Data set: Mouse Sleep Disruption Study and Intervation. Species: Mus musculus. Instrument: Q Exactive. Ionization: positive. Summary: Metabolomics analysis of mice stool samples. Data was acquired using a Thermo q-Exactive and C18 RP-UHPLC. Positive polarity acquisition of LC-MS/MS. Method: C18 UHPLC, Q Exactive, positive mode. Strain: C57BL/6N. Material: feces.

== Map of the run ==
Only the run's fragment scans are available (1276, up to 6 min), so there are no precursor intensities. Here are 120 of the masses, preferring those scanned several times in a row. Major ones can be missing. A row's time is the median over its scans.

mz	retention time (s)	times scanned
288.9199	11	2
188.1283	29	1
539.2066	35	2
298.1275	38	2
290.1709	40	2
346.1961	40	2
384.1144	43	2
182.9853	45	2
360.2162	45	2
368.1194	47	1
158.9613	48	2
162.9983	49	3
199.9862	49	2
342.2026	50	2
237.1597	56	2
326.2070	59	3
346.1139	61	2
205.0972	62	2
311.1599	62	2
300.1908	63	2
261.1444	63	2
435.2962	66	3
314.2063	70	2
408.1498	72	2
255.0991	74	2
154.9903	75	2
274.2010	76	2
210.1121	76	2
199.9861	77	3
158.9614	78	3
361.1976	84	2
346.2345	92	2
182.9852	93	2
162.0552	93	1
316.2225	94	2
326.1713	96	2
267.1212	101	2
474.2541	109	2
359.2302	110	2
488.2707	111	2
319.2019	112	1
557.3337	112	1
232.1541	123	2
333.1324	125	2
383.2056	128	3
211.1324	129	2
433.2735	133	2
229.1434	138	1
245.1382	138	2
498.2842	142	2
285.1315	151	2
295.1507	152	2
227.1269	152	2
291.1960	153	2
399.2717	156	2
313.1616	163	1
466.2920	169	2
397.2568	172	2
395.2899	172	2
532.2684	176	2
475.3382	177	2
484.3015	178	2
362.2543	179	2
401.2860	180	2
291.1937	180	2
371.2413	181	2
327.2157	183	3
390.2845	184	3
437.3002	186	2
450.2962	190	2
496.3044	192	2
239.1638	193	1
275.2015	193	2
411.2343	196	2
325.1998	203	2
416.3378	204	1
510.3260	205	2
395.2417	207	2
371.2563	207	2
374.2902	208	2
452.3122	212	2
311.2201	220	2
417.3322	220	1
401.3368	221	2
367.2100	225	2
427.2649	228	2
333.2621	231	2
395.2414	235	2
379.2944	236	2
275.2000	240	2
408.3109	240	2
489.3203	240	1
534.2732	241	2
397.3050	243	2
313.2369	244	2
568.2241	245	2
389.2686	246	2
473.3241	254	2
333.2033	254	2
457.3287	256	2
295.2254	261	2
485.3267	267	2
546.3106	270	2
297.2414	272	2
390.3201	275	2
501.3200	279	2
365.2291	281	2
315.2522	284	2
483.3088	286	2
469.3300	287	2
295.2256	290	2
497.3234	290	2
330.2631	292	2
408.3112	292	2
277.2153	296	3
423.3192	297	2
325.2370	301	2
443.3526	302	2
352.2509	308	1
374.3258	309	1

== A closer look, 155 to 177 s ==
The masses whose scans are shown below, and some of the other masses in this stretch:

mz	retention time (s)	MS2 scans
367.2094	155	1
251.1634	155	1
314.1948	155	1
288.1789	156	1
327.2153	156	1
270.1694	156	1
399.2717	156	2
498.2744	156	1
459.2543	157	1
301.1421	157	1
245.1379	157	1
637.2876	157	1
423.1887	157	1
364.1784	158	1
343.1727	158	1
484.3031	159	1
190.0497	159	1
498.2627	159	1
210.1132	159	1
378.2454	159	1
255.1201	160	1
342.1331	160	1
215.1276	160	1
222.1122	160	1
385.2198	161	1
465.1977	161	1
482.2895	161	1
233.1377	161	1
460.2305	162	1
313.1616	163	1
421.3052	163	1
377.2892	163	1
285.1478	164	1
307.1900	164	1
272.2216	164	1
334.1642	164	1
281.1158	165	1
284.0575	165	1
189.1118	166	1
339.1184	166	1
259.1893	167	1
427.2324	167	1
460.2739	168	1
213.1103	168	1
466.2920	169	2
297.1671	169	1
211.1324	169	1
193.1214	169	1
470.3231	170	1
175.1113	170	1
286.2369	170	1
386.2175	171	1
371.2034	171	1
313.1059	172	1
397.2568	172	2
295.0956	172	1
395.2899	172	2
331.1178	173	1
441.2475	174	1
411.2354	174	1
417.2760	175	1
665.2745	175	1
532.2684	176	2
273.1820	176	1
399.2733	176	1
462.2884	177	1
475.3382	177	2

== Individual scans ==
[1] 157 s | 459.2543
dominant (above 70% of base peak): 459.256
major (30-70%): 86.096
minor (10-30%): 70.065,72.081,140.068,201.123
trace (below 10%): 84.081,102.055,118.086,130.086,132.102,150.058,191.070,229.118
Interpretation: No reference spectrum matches. Formula: undetermined. Low-mass fragments fit 118.086 C5H12NO2+, 86.096 C5H12N+, 84.081 C5H10N+, 72.081 C4H10N+, 70.065 C4H8N+. Often a marker: 86.096 (leucine or isoleucine immonium), 84.081 (lysine or pipecolate immonium), 70.065 (proline immonium); isomers are possible.

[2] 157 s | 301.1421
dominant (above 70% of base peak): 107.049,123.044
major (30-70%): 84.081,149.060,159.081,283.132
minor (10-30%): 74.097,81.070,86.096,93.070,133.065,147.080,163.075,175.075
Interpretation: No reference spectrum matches. Formula: undetermined. Neutral losses: H2O to 283.132. Low-mass fragments fit 93.070 C7H9+, 86.096 C5H12N+, 84.081 C5H10N+, 81.070 C6H9+, 74.097 C4H12N+. Often a marker: 86.096 (leucine or isoleucine immonium), 84.081 (lysine or pipecolate immonium); isomers are possible.

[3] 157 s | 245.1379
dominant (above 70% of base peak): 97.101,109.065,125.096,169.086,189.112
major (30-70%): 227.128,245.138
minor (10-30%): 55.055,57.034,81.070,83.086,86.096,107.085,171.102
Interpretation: Level 4: C12H21O5+.

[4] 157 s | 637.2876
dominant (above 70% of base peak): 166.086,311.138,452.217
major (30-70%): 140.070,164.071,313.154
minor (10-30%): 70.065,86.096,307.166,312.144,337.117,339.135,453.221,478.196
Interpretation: Tentative composition C33H41N4O9+.

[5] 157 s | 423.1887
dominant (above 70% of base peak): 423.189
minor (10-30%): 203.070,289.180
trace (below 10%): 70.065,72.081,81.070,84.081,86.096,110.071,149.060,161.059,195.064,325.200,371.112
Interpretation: Likely formula C22H28N2O5 ([M+Na]+, ion C22H28N2NaO5+). Another ion of the same compound would help confirm this.

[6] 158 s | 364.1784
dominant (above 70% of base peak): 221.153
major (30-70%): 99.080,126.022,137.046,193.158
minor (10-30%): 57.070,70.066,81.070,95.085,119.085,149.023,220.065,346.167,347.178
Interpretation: Likely formula C16H29NO6S ([M+H]+, ion C16H30NO6S+).
Structure candidates for C16H29NO6S [M+H]+, most likely first:
  CCCCCC(=O)CCC(=O)CCCCC(=O)NCCS(=O)(=O)O (in silico), p=0.15
  CCCCCC(=O)CCCC(=O)CCCC(=O)NCCS(=O)(=O)O (in silico), p=0.03
  not listed, p=0.82

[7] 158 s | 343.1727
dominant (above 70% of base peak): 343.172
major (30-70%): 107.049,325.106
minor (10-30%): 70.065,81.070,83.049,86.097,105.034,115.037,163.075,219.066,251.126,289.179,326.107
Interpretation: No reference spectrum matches. Formula: undetermined. Low-mass fragments fit 86.097 C5H12N+, 81.070 C6H9+, 70.065 C4H8N+. Often a marker: 86.097 (leucine or isoleucine immonium), 70.065 (proline immonium); isomers are possible.

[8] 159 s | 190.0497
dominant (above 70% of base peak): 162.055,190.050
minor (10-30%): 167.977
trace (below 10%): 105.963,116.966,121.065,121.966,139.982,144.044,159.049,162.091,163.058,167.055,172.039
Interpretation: [M+H]+ of C10H7NO3, probably Kynurenic acid, O=C(O)c1cc(=O)c2ccccc2[nH]1. A better scan would help confirm this.
Structure candidates for C10H7NO3 [M+H]+, most likely first:
  Kynurenic acid, O=C(O)c1cc(=O)c2ccccc2[nH]1, p=0.72
  not listed, p=0.28

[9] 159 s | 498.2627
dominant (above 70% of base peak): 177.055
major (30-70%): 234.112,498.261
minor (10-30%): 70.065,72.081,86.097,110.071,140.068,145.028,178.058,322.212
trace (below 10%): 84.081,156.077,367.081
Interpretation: Likely formula C27H35N3O6 ([M+H]+, ion C27H36N3O6+).
Structure candidates for C27H35N3O6 [M+H]+, most likely first:
  Di-feruloyl-spermidine, COc1cc(C=CC(=O)NCCCCNCCCNC(=O)C=Cc2ccc(O)c(OC)c2)ccc1O, p=0.12
  COc1cc(C=CC(=O)NCCCN(CCCCN)C(=O)C=Cc2ccc(O)c(OC)c2)ccc1O, p=0.05
  COc1cc(C=CC(=O)NCCCCN(CCCN)C(=O)C=Cc2ccc(O)c(OC)c2)ccc1O, p=0.04
  not listed, p=0.79

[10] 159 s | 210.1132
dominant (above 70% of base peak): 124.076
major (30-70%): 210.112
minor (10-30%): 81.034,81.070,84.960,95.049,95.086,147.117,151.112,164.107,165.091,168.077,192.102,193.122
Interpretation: Likely formula C11H15NO3 ([M+H]+, ion C11H16NO3+).

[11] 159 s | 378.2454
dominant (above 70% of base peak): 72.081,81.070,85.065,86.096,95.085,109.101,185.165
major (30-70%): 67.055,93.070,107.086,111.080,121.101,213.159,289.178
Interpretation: Tentative composition C18H36NO7+. A better scan would help confirm this.

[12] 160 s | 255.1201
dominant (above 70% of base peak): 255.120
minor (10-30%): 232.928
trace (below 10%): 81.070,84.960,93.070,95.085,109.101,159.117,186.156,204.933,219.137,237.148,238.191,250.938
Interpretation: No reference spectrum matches. Formula: undetermined. Low-mass fragments fit 109.101 C8H13+, 95.085 C7H11+, 93.070 C7H9+, 81.070 C6H9+.

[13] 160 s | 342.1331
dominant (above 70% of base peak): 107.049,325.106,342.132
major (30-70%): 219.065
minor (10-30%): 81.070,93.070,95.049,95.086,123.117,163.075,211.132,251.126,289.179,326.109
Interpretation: Tentative composition C19H20NO5+.

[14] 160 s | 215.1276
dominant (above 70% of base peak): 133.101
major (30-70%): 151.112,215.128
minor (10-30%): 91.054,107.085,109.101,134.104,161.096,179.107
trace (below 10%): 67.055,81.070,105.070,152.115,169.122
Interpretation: Level 3: C11H18O4 | [M+H]+ | 2-Undecenedioic acid or isomer | O=C(O)C=CCCCCCCCC(=O)O

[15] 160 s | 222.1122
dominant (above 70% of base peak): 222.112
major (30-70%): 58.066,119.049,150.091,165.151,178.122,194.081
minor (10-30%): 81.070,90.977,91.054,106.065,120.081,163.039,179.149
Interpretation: Likely formula C12H15NO3 ([M+H]+, ion C12H16NO3+).

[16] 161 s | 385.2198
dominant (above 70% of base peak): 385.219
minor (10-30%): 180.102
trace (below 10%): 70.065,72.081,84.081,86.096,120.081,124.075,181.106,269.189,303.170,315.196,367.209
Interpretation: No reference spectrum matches. Formula: undetermined. Low-mass fragments fit 120.081 C8H10N+, 86.096 C5H12N+, 84.081 C5H10N+, 72.081 C4H10N+, 70.065 C4H8N+.

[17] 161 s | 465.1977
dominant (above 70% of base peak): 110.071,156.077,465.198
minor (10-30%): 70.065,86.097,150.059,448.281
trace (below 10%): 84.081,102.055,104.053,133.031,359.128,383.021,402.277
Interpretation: Tentative composition C24H30N2NaO6+. Another ion of the same compound would help confirm this.

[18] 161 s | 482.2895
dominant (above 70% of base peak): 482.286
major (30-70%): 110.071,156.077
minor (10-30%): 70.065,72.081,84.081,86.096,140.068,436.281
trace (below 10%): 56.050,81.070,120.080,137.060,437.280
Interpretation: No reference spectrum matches. Formula candidates: C24H40N3O7+ 0.10. Low-mass fragments fit 86.096 C5H12N+, 84.081 C5H10N+, 81.070 C6H9+, 72.081 C4H10N+, 70.065 C4H8N+. Often a marker: 86.096 (leucine or isoleucine immonium), 84.081 (lysine or pipecolate immonium), 70.065 (proline immonium); isomers are possible.

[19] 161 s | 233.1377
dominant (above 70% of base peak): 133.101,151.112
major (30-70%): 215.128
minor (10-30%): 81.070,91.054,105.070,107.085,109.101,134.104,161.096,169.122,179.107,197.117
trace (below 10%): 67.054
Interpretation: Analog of Hydroxysebacic acid (O=C(O)CCCCCCC(O)CC(=O)O); mass difference +14.0157, +CH2. Likely C11H20O5, observed as [M+H]+. The formula is firmer than the structure.

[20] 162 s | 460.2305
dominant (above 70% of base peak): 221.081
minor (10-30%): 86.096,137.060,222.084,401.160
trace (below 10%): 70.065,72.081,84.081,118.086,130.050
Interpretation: Tentative composition C25H34NO7+.
Structure candidates for C25H34NO7 [M]+, most likely first:
  COc1cc(CC(CO)Oc2ccc(C=CC(=O)OCC[N+](C)(C)C)cc2OC)ccc1O (in silico), p=0.11
  not listed, p=0.89

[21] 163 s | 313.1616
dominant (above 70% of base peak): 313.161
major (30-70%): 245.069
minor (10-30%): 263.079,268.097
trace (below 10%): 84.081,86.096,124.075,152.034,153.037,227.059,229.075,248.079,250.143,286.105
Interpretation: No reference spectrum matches. Formula: undetermined. Low-mass fragments fit 86.096 C5H12N+, 84.081 C5H10N+. Often a marker: 86.096 (leucine or isoleucine immonium), 84.081 (lysine or pipecolate immonium); isomers are possible.

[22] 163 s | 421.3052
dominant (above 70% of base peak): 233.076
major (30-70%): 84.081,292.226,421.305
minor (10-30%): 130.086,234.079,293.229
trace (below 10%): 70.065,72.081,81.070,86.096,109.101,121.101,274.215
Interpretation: Tentative composition C24H41N2O4+. A better scan would help confirm this.

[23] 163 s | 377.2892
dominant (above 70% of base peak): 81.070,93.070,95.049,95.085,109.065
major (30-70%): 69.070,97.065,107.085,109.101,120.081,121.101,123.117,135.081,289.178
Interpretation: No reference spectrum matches. Formula candidates: C21H37N4O2+ 0.10. Low-mass fragments fit 120.081 C8H10N+, 107.085 C8H11+, 95.085 C7H11+, 93.070 C7H9+, 81.070 C6H9+. Often a marker: 120.081 (phenylalanine immonium); isomers are possible.

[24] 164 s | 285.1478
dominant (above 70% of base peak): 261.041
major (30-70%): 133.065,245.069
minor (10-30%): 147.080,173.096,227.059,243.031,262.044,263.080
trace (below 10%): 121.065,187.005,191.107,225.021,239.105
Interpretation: Likely formula C18H20O3 ([M+H]+, ion C18H21O3+). Much of the strong signal is not assigned to this ion.

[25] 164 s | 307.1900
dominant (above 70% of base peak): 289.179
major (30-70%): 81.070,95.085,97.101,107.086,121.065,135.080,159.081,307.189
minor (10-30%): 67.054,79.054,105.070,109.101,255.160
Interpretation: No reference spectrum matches. Formula: undetermined. Neutral losses: H2O to 289.179. Low-mass fragments fit 109.101 C8H13+, 107.086 C8H11+, 97.101 C7H13+, 81.070 C6H9+, 79.054 C6H7+.

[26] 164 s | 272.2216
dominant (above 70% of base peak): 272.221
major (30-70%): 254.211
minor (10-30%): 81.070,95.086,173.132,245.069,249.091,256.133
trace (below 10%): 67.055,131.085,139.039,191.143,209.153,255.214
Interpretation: Likely formula C15H29NO3 ([M+H]+, ion C15H30NO3+).
Structure candidates for C15H29NO3 [M+H]+, most likely first:
  COC(=O)CCCCCCCC1CCC(O)C(C)N1, p=0.40
  not listed, p=0.60

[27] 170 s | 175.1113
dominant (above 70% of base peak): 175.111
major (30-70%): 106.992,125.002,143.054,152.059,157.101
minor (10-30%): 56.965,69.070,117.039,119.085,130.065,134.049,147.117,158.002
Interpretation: Tentative composition C12H15O+. Possibly formed in the source. Much of the strong signal is not assigned to this ion.

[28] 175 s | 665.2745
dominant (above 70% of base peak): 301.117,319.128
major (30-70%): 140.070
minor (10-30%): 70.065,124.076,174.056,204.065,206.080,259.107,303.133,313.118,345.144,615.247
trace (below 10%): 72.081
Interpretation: Likely formula C34H40N4O10 ([M+H]+, ion C34H41N4O10+).

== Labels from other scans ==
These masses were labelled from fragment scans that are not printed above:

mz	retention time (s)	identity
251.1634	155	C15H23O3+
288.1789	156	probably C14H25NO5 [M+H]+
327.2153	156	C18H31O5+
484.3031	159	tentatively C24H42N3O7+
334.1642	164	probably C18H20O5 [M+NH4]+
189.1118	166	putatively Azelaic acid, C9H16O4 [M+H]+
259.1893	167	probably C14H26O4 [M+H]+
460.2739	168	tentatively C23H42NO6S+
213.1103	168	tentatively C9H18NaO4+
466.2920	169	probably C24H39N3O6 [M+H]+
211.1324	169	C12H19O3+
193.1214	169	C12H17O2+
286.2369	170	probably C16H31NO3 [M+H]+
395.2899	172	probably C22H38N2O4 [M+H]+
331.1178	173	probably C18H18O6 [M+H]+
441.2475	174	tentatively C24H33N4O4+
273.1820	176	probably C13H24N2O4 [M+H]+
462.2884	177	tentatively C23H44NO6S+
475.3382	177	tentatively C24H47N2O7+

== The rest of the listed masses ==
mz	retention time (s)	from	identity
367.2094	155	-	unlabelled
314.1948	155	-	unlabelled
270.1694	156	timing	probably [M+H-H2O]+ of the molecule that gives 288.1789 (C14H25NO5)
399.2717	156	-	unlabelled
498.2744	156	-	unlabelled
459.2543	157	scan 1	unlabelled
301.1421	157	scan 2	unlabelled
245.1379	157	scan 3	C12H21O5+
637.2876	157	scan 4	tentatively C33H41N4O9+
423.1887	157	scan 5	probably C22H28N2O5 [M+Na]+
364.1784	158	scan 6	probably C16H29NO6S [M+H]+
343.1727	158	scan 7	unlabelled
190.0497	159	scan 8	likely Kynurenic acid, C10H7NO3 [M+H]+
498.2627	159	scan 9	probably C27H35N3O6 [M+H]+
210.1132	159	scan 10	probably C11H15NO3 [M+H]+
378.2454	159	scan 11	tentatively C18H36NO7+
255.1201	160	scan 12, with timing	probably [M+Na]+ of the molecule that gives 233.1377 (C11H20O5)
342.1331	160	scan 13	tentatively C19H20NO5+
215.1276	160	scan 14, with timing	tentatively 2-Undecenedioic acid or an isomer, C11H18O4 [M+H]+, though it may just be [M+H-H2O]+ of the molecule that gives 233.1377 (C11H20O5)
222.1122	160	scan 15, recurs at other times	probably C12H15NO3 [M+H]+ (perhaps background, or a peak's tail)
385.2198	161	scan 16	unlabelled
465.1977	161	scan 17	tentatively C24H30N2NaO6+
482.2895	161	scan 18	unlabelled
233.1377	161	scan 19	probably C11H20O5 [M+H]+
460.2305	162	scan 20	tentatively C25H34NO7+
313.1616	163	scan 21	unlabelled
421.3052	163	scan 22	tentatively C24H41N2O4+
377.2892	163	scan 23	unlabelled
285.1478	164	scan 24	probably C18H20O3 [M+H]+ (the spectrum may be mixed)
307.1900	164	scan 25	unlabelled
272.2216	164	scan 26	probably C15H29NO3 [M+H]+
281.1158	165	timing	probably [M+H-2H2O]+ of the molecule that gives 334.1642 (C18H20O5)
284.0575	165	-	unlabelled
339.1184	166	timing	probably [M+Na]+ of the molecule that gives 334.1642 (C18H20O5)
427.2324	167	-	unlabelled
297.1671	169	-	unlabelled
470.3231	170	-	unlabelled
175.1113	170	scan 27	tentatively C12H15O+ (the spectrum may be mixed)
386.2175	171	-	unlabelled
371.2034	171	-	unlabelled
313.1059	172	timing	probably [M+H-H2O]+ of the molecule that gives 331.1178 (C18H18O6)
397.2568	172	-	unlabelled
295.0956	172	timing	probably [M+H-2H2O]+ of the molecule that gives 331.1178 (C18H18O6)
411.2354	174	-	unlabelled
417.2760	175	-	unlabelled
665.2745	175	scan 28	probably C34H40N4O10 [M+H]+
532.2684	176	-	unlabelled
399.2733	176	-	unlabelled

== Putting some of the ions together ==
- At 156 s, 2 masses probably come from one molecule, C14H25NO5: 288.1789 [M+H]+ and 270.1694 [M+H-H2O]+.
- At 161 s, 2 masses probably come from one molecule, C11H20O5: 233.1377 [M+H]+ and 255.1201 [M+Na]+.
- At 164 s, 3 masses probably come from one molecule, C18H20O5: 334.1642 [M+NH4]+, 339.1184 [M+Na]+ and 281.1158 [M+H-2H2O]+.
- At 173 s, 3 masses probably come from one molecule, C18H18O6: 331.1178 [M+H]+, 313.1059 [M+H-H2O]+ and 295.0956 [M+H-2H2O]+.